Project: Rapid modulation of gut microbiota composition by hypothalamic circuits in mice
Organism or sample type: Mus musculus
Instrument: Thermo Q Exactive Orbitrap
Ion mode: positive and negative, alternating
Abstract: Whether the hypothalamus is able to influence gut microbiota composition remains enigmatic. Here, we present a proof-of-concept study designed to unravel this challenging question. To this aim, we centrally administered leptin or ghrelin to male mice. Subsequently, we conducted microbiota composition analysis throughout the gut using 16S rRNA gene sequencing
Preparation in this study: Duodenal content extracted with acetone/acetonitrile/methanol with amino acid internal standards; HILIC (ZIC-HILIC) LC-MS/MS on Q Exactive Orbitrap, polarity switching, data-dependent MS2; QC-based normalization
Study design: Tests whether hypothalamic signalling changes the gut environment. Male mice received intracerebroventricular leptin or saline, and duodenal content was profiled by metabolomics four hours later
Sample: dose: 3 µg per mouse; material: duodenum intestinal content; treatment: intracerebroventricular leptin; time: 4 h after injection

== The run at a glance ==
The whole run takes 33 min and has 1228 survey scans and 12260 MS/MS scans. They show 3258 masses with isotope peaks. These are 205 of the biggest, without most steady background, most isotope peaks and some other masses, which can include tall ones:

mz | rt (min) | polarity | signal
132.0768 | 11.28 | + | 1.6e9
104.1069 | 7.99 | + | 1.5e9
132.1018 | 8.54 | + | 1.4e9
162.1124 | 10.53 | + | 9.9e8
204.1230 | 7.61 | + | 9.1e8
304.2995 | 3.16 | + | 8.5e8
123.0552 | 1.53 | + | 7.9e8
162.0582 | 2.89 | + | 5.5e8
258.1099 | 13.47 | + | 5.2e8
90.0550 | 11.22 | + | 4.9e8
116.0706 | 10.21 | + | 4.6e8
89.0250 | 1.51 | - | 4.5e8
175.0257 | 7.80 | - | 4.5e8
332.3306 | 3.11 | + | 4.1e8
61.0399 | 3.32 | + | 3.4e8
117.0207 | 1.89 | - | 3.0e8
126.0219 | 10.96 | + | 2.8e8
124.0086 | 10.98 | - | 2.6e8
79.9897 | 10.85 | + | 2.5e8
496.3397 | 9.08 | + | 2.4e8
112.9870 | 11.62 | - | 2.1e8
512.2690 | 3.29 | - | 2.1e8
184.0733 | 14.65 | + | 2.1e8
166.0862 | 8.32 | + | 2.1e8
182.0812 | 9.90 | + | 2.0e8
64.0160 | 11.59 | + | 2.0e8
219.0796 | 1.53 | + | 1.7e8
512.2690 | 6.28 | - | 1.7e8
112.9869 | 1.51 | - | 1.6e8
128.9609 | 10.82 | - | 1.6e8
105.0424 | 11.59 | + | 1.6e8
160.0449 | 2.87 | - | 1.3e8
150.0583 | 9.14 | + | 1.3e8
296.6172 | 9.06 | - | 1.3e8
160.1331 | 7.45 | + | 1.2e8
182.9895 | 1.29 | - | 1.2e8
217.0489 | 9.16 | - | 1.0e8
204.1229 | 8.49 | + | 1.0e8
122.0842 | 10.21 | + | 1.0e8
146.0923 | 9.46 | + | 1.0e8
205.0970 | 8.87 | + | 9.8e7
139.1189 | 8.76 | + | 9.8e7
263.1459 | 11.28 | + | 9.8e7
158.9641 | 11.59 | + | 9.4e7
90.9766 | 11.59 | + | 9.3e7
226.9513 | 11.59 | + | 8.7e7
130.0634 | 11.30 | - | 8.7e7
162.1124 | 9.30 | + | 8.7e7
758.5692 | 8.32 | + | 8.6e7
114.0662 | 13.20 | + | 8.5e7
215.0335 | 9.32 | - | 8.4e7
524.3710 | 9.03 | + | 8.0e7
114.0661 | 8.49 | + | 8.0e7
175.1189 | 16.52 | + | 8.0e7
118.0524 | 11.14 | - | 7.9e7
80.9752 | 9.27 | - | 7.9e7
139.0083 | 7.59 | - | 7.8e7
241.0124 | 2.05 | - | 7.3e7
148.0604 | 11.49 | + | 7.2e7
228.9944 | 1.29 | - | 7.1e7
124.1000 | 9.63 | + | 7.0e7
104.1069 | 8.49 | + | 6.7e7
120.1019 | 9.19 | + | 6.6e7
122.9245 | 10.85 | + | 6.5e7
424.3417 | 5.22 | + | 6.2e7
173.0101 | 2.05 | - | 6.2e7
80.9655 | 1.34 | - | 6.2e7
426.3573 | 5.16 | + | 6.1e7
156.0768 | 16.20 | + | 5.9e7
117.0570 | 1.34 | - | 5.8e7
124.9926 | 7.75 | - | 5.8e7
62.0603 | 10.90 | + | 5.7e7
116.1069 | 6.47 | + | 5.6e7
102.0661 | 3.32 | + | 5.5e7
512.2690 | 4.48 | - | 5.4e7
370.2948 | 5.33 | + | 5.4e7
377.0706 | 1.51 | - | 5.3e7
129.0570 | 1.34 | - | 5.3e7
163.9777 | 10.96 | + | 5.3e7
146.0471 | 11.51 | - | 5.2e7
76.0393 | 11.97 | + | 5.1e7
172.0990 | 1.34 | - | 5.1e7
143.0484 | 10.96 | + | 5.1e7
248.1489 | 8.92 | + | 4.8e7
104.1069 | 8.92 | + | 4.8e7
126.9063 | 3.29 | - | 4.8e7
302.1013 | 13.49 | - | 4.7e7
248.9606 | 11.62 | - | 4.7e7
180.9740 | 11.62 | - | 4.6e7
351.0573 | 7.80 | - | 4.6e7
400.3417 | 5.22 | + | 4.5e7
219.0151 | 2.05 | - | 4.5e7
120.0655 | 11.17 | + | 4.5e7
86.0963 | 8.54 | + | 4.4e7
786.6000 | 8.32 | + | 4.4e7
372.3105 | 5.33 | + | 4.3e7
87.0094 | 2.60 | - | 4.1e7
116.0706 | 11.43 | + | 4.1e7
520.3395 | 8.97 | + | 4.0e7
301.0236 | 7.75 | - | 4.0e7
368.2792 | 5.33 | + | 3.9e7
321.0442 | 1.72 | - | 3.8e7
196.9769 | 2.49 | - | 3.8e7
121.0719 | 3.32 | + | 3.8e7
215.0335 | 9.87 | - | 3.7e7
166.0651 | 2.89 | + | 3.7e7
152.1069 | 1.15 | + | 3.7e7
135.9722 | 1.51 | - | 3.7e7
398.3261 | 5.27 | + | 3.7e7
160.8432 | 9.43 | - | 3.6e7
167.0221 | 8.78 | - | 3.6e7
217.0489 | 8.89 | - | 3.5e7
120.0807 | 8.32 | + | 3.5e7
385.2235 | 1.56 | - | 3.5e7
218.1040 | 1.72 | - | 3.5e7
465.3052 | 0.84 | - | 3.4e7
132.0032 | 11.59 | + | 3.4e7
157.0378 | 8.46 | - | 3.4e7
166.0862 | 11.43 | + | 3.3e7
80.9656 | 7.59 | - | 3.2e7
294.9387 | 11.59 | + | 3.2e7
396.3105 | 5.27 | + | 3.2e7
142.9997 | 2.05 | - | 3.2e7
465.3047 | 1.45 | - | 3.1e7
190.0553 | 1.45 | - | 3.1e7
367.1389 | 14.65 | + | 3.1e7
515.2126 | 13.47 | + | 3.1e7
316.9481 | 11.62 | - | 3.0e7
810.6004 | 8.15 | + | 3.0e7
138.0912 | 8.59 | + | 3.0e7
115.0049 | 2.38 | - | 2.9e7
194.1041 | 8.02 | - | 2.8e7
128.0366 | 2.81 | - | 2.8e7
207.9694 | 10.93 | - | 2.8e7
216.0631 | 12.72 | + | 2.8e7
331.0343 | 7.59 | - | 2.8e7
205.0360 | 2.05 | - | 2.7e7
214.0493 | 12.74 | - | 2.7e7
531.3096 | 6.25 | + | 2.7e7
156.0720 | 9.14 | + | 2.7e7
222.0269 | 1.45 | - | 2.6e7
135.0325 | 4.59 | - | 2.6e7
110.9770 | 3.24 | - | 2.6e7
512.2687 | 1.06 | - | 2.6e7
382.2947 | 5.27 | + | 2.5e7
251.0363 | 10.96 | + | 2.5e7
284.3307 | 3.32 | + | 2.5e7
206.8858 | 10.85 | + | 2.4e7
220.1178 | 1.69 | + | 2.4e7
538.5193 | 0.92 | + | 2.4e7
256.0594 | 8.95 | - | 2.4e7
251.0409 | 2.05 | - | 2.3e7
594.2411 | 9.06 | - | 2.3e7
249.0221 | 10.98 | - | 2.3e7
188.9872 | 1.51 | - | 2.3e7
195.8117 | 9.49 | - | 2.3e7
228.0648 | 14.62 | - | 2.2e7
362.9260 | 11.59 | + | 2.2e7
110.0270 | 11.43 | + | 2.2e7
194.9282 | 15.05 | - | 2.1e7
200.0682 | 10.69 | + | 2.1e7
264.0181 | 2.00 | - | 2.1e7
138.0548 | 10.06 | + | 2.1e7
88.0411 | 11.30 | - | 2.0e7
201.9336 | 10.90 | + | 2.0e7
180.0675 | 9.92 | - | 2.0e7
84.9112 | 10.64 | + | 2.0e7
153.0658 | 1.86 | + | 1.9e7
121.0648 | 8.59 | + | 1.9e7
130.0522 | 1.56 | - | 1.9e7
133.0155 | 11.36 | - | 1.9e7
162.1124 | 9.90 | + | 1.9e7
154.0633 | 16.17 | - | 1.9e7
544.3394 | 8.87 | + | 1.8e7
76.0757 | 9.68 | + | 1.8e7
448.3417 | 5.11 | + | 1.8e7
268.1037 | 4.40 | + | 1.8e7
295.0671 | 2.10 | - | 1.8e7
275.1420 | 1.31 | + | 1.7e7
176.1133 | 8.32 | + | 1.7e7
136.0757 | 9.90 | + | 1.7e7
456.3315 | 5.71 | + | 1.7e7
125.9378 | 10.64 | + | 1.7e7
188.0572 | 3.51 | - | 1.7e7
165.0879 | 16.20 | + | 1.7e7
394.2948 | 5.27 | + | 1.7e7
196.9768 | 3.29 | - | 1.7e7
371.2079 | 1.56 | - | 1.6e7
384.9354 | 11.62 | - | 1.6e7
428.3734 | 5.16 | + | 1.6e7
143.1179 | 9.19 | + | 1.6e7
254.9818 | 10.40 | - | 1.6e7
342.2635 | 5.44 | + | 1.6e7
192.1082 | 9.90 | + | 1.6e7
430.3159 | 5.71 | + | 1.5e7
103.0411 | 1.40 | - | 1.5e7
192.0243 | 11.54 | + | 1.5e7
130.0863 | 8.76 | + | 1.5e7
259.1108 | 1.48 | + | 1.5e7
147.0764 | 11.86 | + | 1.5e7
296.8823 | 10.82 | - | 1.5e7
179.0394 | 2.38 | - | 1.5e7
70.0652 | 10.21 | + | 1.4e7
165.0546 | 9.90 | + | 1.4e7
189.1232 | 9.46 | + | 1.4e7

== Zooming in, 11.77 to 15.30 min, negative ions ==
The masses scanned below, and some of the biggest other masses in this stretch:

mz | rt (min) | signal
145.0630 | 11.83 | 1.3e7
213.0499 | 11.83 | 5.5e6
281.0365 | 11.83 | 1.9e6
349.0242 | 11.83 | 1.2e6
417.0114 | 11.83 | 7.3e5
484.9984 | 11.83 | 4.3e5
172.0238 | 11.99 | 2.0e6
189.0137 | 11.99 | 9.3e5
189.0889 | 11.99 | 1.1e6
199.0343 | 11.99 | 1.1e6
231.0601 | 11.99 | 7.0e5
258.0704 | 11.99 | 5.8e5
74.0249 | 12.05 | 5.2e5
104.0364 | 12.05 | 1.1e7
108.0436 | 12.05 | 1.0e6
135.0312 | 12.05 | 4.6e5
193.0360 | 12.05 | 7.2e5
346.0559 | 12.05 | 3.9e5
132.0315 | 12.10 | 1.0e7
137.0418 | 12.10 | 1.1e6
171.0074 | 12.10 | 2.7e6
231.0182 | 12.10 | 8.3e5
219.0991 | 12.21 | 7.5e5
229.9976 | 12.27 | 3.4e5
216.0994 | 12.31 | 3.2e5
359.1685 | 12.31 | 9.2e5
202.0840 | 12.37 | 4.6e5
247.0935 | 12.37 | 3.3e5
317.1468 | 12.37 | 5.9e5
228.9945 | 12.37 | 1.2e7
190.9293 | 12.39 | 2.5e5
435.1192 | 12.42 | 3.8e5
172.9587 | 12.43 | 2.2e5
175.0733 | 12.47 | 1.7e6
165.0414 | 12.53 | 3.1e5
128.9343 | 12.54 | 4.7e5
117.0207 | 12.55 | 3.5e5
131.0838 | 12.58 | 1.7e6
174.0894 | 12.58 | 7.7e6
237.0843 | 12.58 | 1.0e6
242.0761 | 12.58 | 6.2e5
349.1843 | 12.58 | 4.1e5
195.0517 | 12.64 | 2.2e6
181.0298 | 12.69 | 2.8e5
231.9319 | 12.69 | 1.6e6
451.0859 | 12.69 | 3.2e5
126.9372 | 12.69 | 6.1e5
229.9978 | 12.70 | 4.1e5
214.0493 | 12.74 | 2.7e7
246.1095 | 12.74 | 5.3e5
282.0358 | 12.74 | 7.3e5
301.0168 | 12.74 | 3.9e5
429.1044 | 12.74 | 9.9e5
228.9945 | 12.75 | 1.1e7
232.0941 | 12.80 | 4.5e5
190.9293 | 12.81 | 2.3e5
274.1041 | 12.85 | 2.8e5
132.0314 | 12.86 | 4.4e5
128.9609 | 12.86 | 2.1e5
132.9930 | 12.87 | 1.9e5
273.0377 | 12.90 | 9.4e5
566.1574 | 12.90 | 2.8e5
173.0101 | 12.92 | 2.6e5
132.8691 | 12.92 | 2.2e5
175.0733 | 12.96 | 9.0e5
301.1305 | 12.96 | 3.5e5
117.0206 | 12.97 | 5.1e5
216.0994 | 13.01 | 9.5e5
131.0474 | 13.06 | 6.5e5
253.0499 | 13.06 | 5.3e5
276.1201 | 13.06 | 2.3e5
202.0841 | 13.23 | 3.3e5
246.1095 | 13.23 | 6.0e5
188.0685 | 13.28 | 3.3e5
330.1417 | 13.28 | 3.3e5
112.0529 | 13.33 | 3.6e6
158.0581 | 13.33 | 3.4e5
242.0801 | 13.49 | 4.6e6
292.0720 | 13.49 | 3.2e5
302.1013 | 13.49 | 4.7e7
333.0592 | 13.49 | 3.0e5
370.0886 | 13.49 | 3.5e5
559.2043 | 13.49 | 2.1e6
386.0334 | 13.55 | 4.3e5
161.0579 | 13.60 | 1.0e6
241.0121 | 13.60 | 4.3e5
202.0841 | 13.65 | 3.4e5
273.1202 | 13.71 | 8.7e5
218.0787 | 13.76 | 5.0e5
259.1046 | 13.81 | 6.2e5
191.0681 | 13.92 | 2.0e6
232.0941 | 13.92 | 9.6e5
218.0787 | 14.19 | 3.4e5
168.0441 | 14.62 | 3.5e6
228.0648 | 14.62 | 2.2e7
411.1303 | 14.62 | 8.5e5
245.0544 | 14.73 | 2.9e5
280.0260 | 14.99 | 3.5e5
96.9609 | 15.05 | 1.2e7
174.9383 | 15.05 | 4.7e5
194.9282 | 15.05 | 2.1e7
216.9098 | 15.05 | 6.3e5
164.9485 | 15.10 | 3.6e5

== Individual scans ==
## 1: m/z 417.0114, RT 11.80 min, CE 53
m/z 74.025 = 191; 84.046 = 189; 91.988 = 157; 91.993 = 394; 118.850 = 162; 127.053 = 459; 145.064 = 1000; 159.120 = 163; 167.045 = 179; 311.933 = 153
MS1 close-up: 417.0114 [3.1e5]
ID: Fragments with one fitting formula: 74.025 C2H4NO2-.

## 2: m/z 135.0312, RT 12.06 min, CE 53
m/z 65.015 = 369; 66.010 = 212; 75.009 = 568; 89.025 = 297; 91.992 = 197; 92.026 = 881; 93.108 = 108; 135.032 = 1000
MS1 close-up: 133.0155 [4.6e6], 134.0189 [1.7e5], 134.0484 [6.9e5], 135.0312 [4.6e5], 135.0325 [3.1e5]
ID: Ion formula C5H3N4O-; adduct and structure open. Estimated probability 1.00.
Fragment ions:
- 65.015 C3HN2-
- 92.026 C4H2N3-
- 135.032 precursor

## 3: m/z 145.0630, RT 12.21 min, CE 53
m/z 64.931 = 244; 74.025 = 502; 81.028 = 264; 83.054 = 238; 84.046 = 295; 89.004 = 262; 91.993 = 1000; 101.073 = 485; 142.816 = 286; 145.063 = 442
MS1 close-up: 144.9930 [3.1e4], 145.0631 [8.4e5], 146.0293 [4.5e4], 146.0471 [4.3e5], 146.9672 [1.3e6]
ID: Mass differences fit CO2 to 101.073. Fragments with one fitting formula: 74.025 C2H4NO2-.

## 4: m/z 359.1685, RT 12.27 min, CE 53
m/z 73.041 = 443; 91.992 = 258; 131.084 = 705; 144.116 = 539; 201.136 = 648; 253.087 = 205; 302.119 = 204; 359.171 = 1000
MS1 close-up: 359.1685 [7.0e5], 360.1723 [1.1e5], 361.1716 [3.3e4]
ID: Ion formula probably C13H23N6O6-. Estimated probability 0.50.
Fragment ions:
- 73.041 C2H5N2O-
- 201.136 C8H17N4O2-
- 359.171 precursor

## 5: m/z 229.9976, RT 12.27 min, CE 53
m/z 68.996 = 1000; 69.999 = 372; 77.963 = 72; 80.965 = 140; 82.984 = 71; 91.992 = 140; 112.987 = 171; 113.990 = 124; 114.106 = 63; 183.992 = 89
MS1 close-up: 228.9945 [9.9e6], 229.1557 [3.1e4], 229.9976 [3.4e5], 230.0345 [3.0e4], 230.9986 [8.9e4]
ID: Ion formula probably C4H3F6O4-. What was isolated is the M+1 isotope of that ion. Estimated probability 0.76.

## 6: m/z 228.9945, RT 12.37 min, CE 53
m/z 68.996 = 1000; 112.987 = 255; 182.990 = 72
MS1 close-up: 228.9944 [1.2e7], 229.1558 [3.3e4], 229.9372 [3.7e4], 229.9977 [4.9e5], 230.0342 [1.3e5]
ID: Ion formula probably C4H3F6O4-. Estimated probability 0.84.
Fragment ions:
- 68.996 CF3-
- 182.990 C3HF6O2-

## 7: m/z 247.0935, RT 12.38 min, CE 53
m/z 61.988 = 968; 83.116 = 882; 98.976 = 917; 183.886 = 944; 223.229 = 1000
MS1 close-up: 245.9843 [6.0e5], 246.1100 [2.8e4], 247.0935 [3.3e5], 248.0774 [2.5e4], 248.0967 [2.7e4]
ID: Ion formula probably C9H15N2O6-. A better scan would help confirm this. Some main peaks are unassigned, so the spectrum may be mixed.

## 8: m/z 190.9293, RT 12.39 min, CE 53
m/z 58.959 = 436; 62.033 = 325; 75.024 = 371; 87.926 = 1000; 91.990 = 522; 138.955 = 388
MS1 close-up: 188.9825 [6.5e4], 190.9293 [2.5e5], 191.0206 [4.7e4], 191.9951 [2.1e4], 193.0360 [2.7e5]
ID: Likely inorganic or metal-containing ion. A better scan would help confirm this. Estimated probability 0.78.

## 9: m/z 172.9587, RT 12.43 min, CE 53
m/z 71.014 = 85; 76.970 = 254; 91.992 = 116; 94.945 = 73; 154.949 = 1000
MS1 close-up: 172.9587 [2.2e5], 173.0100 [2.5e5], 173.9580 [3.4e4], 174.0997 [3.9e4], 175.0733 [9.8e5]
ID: Mass differences fit H2O to 154.949. The spectrum may be mixed.

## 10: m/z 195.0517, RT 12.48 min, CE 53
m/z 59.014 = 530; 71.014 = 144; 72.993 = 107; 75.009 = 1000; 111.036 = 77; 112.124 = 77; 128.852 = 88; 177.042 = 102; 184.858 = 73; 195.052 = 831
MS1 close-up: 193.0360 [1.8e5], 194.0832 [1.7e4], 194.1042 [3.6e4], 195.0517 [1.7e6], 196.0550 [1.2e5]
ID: [M-H]- of C6H12O7; a weak lead is Gluconic acid, O=C(O)C(O)C(O)C(O)C(O)CO or something close to it. Estimated probability 0.68.
Fragment ions:
- 59.014 C2H3O2-
- 71.014 C3H3O2-
- 72.993 C2HO3-
- 75.009 C2H3O3-
- 195.052 precursor
Possible structures for C6H12O7 [M-H]- (probability):
- Gluconic acid, O=C(O)C(O)C(O)C(O)C(O)CO (47%)
- 6-(hydroxymethyl)oxane-2,2,3,4,5-pentol, OCC1OC(O)(O)C(O)C(O)C1O (6%)
- 2-[(1R)-1,2-dihydroxyethoxy]-3,4-dihydroxybutanoic acid, O=C(O)C(OC(O)CO)C(O)CO (5%)
- 2-hydroperoxy-6-(hydroxymethyl)oxane-3,4,5-triol, OCC1OC(OO)C(O)C(O)C1O (4%)
- something else (38%)

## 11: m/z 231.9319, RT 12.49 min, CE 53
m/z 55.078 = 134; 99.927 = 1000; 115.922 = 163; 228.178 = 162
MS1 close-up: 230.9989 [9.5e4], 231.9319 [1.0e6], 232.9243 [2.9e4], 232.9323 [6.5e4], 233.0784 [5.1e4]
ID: Likely inorganic or metal-containing ion. Estimated probability 0.65.

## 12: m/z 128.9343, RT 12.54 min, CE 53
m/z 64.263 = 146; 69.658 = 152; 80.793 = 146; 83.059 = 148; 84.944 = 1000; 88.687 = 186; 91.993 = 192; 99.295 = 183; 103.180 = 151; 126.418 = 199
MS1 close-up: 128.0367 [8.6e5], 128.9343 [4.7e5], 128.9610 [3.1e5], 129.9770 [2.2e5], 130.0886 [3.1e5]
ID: Likely inorganic or metal-containing ion. A better scan would help confirm this. Estimated probability 0.78. The spectrum may be mixed.

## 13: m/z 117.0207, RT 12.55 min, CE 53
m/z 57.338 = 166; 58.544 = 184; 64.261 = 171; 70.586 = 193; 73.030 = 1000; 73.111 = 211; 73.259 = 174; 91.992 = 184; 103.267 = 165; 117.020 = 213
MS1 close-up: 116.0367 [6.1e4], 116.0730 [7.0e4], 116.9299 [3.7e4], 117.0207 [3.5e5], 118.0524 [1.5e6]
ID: Ion formula probably C5HN4-. Another ion of the same compound would help confirm this. Some main peaks are unassigned, so the spectrum may be mixed.

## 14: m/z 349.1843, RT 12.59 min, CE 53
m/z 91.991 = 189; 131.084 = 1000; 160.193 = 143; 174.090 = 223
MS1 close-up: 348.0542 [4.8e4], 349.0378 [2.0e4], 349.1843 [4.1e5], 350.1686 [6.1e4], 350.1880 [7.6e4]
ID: Ion formula probably C12H25N6O6-.

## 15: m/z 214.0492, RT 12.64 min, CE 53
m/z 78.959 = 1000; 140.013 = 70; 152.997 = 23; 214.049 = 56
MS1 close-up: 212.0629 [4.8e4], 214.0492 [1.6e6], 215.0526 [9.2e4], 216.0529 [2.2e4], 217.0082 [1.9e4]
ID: [M-H]- of C5H14NO6P, probably glycerol-3-phosphoethanolamine, NCCOP(=O)(O)OCC(O)CO. Estimated probability 0.77. Class: Glycerophospholipids.
Fragment ions:
- 78.959 O3P- metaphosphate
- 214.049 precursor
Possible structures for C5H14NO6P [M-H]- (probability):
- glycerol-3-phosphoethanolamine, NCCOP(=O)(O)OCC(O)CO (77%)
- NCCOP(=O)(O)OC(CO)CO (in silico) (3%)
- something else (20%)

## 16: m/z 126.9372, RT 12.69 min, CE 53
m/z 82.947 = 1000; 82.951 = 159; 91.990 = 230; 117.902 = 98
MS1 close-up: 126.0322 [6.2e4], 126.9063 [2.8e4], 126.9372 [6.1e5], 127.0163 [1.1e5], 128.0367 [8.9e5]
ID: Likely inorganic or metal-containing ion. Estimated probability 0.65.

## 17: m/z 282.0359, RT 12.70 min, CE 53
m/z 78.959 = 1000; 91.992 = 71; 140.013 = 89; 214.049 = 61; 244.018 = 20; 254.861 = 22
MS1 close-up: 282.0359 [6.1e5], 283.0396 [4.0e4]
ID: Appears at about the same time as scan 15, and together they fit one molecule, C5H14NO6P, as [M-H]- there and [M-H+HCOONa]- here. [M-H+HCOONa]- of C5H14NO6P, probably glycerol-3-phosphoethanolamine, NCCOP(=O)(O)OCC(O)CO. Estimated probability 0.72. Class: Glycerophospholipids. Another ion of the same compound would help confirm this.
Fragment ions:
- 78.959 O3P- metaphosphate
- 214.049 C5H13NO6P-

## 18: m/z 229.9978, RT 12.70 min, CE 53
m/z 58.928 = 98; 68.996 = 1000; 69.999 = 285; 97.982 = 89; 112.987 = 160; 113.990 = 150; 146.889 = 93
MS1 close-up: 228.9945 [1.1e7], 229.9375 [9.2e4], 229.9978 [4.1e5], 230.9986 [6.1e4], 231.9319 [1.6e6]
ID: Ion formula probably C4H3F6O4-. What was isolated is the M+1 isotope of that ion. Estimated probability 0.71.

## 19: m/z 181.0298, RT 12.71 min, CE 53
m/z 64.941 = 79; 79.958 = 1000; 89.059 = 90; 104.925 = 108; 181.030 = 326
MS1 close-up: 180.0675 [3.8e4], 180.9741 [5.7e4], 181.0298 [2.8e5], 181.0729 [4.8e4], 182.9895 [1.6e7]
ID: Likely inorganic or metal-containing ion. Estimated probability 0.65.

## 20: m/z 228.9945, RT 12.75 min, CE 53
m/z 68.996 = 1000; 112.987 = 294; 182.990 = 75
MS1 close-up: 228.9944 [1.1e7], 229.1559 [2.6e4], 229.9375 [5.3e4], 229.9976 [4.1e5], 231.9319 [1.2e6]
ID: Ion formula probably C4H3F6O4-. Estimated probability 0.84.
Fragment ions:
- 68.996 CF3-
- 182.990 C3HF6O2-

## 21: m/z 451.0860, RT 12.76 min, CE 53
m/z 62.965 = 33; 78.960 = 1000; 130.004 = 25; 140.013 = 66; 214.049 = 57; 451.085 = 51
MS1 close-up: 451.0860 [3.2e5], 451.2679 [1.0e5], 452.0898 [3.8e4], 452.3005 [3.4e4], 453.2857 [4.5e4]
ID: Ion formula probably C10H26N2NaO12P2-. Another ion of the same compound would help confirm this. Estimated probability 0.75.
Fragment ions:
- 78.960 O3P-
- 451.085 precursor

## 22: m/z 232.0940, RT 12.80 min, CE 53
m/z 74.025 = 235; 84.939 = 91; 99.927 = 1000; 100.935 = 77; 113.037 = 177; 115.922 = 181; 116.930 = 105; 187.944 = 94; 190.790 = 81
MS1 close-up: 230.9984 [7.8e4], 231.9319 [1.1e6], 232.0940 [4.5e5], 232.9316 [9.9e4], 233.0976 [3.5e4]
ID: Ion formula probably C8H14N3O5-. The call may need more than this one scan. Some main peaks are unassigned, so the spectrum may be mixed. The spectrum may be mixed.

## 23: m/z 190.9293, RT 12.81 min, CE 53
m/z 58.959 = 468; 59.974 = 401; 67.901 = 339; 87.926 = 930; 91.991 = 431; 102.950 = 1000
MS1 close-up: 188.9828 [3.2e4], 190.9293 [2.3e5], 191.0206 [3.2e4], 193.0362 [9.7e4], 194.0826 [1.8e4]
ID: Likely inorganic or metal-containing ion. Estimated probability 0.80.

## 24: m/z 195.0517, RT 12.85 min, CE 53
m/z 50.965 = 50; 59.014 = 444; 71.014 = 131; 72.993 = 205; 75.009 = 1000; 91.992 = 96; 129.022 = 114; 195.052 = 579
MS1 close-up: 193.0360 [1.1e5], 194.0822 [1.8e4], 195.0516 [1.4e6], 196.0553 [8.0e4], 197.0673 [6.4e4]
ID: [M-H]- of C6H12O7; a weak lead is Gluconic acid, O=C(O)C(O)C(O)C(O)C(O)CO or something close to it. Estimated probability 0.70.
Fragment ions:
- 59.014 C2H3O2-
- 71.014 C3H3O2-
- 72.993 C2HO3-
- 75.009 C2H3O3-
- 195.052 precursor
Possible structures for C6H12O7 [M-H]- (probability):
- Gluconic acid, O=C(O)C(O)C(O)C(O)C(O)CO (48%)
- 6-(hydroxymethyl)oxane-2,2,3,4,5-pentol, OCC1OC(O)(O)C(O)C(O)C1O (6%)
- 2-[(1R)-1,2-dihydroxyethoxy]-3,4-dihydroxybutanoic acid, O=C(O)C(OC(O)CO)C(O)CO (5%)
- 2-hydroperoxy-6-(hydroxymethyl)oxane-3,4,5-triol, OCC1OC(OO)C(O)C(O)C1O (4%)
- something else (37%)

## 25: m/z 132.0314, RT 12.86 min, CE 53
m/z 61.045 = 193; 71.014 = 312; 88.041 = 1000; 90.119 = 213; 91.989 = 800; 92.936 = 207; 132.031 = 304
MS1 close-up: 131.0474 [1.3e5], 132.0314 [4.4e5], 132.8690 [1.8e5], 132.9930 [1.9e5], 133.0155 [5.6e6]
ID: Mass differences fit CO2 to 88.041. Fragments with one fitting formula: 71.014 C3H3O2-.

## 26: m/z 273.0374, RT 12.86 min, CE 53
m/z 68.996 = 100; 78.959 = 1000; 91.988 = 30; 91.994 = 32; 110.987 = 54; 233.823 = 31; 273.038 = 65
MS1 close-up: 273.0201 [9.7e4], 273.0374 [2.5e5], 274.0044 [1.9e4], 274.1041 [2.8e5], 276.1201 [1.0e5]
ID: Tentative formulas, best first: C7H14O9P-, score 0.13.

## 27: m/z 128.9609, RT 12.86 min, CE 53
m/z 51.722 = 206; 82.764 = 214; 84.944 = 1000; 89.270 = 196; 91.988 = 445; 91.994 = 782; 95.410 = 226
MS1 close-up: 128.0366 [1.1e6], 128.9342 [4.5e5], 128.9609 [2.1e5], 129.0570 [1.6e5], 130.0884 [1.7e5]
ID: Likely inorganic or metal-containing ion. A better scan would help confirm this. Estimated probability 0.78. The spectrum may be mixed.

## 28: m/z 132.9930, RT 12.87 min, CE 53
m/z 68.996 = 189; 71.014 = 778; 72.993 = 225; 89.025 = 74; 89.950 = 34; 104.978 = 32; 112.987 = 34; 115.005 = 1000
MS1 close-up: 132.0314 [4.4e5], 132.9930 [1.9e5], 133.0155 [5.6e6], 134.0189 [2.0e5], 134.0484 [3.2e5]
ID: Fragments with one fitting formula: 71.014 C3H3O2-. The spectrum may be mixed.

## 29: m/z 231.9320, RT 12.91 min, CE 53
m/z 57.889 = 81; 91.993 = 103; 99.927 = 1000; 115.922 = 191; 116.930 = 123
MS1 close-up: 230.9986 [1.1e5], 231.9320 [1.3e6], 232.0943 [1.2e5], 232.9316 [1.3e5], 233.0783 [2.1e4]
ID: Likely inorganic or metal-containing ion. Estimated probability 0.65.

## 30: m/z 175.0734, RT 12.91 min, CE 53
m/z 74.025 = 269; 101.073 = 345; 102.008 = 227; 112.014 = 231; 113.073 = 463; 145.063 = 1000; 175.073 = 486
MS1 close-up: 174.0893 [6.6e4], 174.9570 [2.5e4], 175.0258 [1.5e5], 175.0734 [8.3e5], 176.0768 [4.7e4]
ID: Mass differences fit CH2O to 145.063, C2H2O3 to 101.073.

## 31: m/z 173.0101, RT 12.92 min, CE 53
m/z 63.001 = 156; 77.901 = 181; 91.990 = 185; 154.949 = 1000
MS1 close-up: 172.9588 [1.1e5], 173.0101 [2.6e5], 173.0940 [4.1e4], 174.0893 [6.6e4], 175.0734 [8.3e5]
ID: Likely inorganic or metal-containing ion. Estimated probability 0.65.

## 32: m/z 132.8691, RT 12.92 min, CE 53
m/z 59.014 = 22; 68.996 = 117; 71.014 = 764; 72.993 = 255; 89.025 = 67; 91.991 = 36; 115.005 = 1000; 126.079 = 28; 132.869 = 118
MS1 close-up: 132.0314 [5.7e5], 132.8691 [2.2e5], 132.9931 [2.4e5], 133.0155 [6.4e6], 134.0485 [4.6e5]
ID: Unknown. The spectrum may be mixed.

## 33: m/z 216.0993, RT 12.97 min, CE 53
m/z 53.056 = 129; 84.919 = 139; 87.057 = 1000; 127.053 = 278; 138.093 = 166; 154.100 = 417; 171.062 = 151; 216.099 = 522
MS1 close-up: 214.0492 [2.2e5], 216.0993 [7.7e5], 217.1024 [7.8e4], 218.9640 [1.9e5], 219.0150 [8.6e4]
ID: Ion formula C8H14N3O4-; adduct and structure open. A better scan would help confirm this.

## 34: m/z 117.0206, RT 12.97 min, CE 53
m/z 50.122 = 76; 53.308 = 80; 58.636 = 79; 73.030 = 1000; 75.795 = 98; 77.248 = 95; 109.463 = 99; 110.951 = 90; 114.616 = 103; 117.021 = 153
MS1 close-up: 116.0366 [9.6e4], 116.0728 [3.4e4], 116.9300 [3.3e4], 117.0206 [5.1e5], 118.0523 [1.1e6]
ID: Ion formula probably C5HN4-. Another ion of the same compound would help confirm this.

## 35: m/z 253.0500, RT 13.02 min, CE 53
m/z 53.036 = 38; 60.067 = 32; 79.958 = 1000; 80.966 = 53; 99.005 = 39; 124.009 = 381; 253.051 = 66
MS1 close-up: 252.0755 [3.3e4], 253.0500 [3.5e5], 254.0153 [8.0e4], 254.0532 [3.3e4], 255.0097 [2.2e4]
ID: Reads as calcium adduct ion (CaC9H13N2O4-). Estimated probability 0.68.

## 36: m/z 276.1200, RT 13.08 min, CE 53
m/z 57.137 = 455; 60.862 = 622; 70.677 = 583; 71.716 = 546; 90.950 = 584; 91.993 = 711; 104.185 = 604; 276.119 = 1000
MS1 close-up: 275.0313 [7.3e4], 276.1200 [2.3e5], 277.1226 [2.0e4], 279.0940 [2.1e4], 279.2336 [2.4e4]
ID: Ion formula probably C10H18N3O6-. A better scan would help confirm this. Some main peaks are unassigned, so the spectrum may be mixed.

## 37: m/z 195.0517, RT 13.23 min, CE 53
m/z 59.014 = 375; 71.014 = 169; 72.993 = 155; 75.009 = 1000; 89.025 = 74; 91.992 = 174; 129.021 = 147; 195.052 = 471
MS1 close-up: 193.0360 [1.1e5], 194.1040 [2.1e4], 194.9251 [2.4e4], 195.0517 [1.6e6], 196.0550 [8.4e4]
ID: [M-H]- of C6H12O7; a weak lead is Gluconic acid, O=C(O)C(O)C(O)C(O)C(O)CO or something close to it. Estimated probability 0.69.
Fragment ions:
- 59.014 C2H3O2-
- 71.014 C3H3O2-
- 72.993 C2HO3-
- 75.009 C2H3O3-
- 89.025 C3H5O3-
- 195.052 precursor
Possible structures for C6H12O7 [M-H]- (probability):
- Gluconic acid, O=C(O)C(O)C(O)C(O)C(O)CO (48%)
- 6-(hydroxymethyl)oxane-2,2,3,4,5-pentol, OCC1OC(O)(O)C(O)C(O)C1O (6%)
- 2-[(1R)-1,2-dihydroxyethoxy]-3,4-dihydroxybutanoic acid, O=C(O)C(OC(O)CO)C(O)CO (5%)
- 2-hydroperoxy-6-(hydroxymethyl)oxane-3,4,5-triol, OCC1OC(OO)C(O)C(O)C1O (4%)
- something else (37%)

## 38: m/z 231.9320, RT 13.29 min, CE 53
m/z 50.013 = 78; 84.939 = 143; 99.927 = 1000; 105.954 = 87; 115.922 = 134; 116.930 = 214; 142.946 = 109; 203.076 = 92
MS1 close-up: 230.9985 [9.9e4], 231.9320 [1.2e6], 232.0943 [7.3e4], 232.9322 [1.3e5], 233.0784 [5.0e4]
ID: Likely inorganic or metal-containing ion. Estimated probability 0.80.

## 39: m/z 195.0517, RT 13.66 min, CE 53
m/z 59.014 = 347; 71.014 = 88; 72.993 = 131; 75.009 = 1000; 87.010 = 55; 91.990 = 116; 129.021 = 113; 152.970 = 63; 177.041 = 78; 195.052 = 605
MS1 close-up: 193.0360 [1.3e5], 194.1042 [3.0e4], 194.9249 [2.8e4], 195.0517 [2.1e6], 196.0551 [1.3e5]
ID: [M-H]- of C6H12O7. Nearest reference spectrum Gluconic acid, OC(CO)C(O)C(O)C(O)C(=O)O; the fit is partial, so an isomer is as likely. Class: Organic oxygen compounds / Organooxygen compounds.
Fragment ions:
- 59.014 C2H3O2-
- 71.014 C3H3O2-
- 72.993 C2HO3-
- 75.009 C2H3O3-
- 87.010 C3H3O3-
- 195.052 precursor

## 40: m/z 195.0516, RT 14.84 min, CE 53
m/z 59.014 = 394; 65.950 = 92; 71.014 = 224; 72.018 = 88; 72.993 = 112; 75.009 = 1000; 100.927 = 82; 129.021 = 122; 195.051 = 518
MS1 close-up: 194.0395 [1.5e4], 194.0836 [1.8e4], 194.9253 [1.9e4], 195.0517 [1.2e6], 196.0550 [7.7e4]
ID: [M-H]- of C6H12O7; a weak lead is Gluconic acid, O=C(O)C(O)C(O)C(O)C(O)CO or something close to it. Estimated probability 0.69.
Fragment ions:
- 59.014 C2H3O2-
- 71.014 C3H3O2-
- 72.993 C2HO3-
- 75.009 C2H3O3-
- 195.051 precursor
Possible structures for C6H12O7 [M-H]- (probability):
- Gluconic acid, O=C(O)C(O)C(O)C(O)C(O)CO (47%)
- 6-(hydroxymethyl)oxane-2,2,3,4,5-pentol, OCC1OC(O)(O)C(O)C(O)C1O (6%)
- 2-[(1R)-1,2-dihydroxyethoxy]-3,4-dihydroxybutanoic acid, O=C(O)C(OC(O)CO)C(O)CO (5%)
- 2-hydroperoxy-6-(hydroxymethyl)oxane-3,4,5-triol, OCC1OC(OO)C(O)C(O)C1O (4%)
- something else (38%)

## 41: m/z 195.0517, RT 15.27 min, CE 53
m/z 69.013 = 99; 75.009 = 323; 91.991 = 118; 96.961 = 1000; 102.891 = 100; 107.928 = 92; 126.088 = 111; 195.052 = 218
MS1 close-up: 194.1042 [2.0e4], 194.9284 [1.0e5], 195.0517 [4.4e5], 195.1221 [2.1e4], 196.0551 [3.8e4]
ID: Ion formula probably C6H11O7-. A better scan would help confirm this. Some main peaks are unassigned, so the spectrum may be mixed.

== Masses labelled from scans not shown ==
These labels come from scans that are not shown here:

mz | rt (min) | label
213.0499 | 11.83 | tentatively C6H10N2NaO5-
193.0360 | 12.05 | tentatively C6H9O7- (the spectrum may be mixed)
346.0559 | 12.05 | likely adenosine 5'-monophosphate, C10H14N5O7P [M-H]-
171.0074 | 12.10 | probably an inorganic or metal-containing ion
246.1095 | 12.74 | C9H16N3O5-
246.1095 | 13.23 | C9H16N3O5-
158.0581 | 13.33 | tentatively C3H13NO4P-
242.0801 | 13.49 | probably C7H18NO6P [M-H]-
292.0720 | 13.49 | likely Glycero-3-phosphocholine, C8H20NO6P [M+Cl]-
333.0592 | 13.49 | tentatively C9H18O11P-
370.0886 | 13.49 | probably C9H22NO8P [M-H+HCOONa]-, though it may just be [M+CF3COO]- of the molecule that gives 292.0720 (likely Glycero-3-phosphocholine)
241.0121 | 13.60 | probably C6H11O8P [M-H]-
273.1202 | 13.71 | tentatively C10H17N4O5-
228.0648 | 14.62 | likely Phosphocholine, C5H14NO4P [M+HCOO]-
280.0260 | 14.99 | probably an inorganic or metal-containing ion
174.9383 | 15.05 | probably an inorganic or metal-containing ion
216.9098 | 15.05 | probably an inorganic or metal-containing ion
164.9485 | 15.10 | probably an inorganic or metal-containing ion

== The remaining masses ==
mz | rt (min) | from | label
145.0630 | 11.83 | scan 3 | no label
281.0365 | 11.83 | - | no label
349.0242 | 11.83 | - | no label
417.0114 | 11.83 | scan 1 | no label
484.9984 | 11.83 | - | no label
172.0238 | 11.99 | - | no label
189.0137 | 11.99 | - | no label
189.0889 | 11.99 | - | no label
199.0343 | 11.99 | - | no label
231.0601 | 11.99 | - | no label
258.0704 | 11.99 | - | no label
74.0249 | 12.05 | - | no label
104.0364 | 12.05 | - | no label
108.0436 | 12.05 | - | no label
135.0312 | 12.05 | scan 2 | C5H3N4O-
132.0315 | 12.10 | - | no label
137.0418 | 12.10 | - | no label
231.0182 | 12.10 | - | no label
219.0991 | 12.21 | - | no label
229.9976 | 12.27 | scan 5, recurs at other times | perhaps an isotope peak of C4H3F6O4- (perhaps background, or a peak's tail)
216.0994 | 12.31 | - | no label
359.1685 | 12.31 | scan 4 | tentatively C13H23N6O6-
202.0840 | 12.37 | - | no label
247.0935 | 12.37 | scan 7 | tentatively C9H15N2O6- (the spectrum may be mixed)
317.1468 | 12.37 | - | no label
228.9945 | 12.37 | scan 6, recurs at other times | tentatively C4H3F6O4- (perhaps background, or a peak's tail)
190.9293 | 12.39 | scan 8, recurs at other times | probably an inorganic or metal-containing ion (perhaps background, or a peak's tail)
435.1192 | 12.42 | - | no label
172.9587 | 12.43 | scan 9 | no label
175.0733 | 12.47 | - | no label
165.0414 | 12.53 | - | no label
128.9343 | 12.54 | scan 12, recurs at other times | probably an inorganic or metal-containing ion (perhaps background, or a peak's tail)
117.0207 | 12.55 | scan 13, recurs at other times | tentatively C5HN4- (the spectrum may be mixed) (perhaps background, or a peak's tail)
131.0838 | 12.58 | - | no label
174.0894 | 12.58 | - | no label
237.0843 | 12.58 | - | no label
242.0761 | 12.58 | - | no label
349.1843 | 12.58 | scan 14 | tentatively C12H25N6O6-
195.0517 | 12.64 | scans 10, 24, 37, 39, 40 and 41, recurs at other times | tentatively Gluconic acid or an isomer, C6H12O7 [M-H]- (perhaps background, or a peak's tail)
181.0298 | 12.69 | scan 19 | probably an inorganic or metal-containing ion
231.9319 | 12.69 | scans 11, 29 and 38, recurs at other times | probably an inorganic or metal-containing ion (perhaps background, or a peak's tail)
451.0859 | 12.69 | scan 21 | tentatively C10H26N2NaO12P2-
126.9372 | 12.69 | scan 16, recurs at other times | probably an inorganic or metal-containing ion (perhaps background, or a peak's tail)
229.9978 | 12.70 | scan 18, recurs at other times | perhaps an isotope peak of C4H3F6O4- (perhaps background, or a peak's tail)
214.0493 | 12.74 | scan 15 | likely glycerol-3-phosphoethanolamine, C5H14NO6P [M-H]-
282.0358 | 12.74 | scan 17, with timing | probably [M-H+HCOONa]- of the molecule that gives 214.0493 (likely glycerol-3-phosphoethanolamine)
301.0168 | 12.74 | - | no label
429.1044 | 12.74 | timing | probably [2M-H]- of the molecule that gives 214.0493 (likely glycerol-3-phosphoethanolamine)
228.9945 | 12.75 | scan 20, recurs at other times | tentatively C4H3F6O4- (perhaps background, or a peak's tail)
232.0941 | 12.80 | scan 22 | tentatively C8H14N3O5- (the spectrum may be mixed)
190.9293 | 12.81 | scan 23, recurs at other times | probably an inorganic or metal-containing ion (perhaps background, or a peak's tail)
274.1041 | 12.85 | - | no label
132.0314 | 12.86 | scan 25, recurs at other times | no label (perhaps background, or a peak's tail)
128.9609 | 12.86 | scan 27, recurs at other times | probably an inorganic or metal-containing ion (perhaps background, or a peak's tail)
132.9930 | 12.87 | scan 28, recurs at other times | no label (perhaps background, or a peak's tail)
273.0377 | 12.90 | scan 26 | no label
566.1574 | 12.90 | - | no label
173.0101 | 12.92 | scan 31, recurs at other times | probably an inorganic or metal-containing ion (perhaps background, or a peak's tail)
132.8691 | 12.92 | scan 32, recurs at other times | no label (perhaps background, or a peak's tail)
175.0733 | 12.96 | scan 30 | no label
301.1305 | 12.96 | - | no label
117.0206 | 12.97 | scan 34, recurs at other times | tentatively C5HN4- (perhaps background, or a peak's tail)
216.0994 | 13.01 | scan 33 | probably C8H14N3O4-
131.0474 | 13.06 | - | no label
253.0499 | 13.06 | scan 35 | probably a calcium adduct ion
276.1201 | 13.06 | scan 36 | tentatively C10H18N3O6- (the spectrum may be mixed)
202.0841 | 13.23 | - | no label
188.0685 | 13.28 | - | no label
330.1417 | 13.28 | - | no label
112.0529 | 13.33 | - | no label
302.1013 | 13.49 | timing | probably [M+HCOO]- of the molecule that gives 292.0720 (likely Glycero-3-phosphocholine)
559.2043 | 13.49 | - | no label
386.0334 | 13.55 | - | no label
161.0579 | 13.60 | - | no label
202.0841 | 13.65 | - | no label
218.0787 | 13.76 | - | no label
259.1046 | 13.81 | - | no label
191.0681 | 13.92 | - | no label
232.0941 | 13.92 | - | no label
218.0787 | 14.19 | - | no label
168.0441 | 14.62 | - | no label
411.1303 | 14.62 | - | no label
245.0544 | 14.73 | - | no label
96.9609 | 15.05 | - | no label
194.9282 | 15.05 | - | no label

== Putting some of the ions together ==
- At 12.74 min, 3 masses probably come from one molecule, likely glycerol-3-phosphoethanolamine (C5H14NO6P): 214.0493 [M-H]-, 282.0358 [M-H+HCOONa]- and 429.1044 [2M-H]-.
- At 13.49 min, 2 masses probably come from one molecule, likely Glycero-3-phosphocholine (C8H20NO6P): 292.0720 [M+Cl]- and 302.1013 [M+HCOO]-.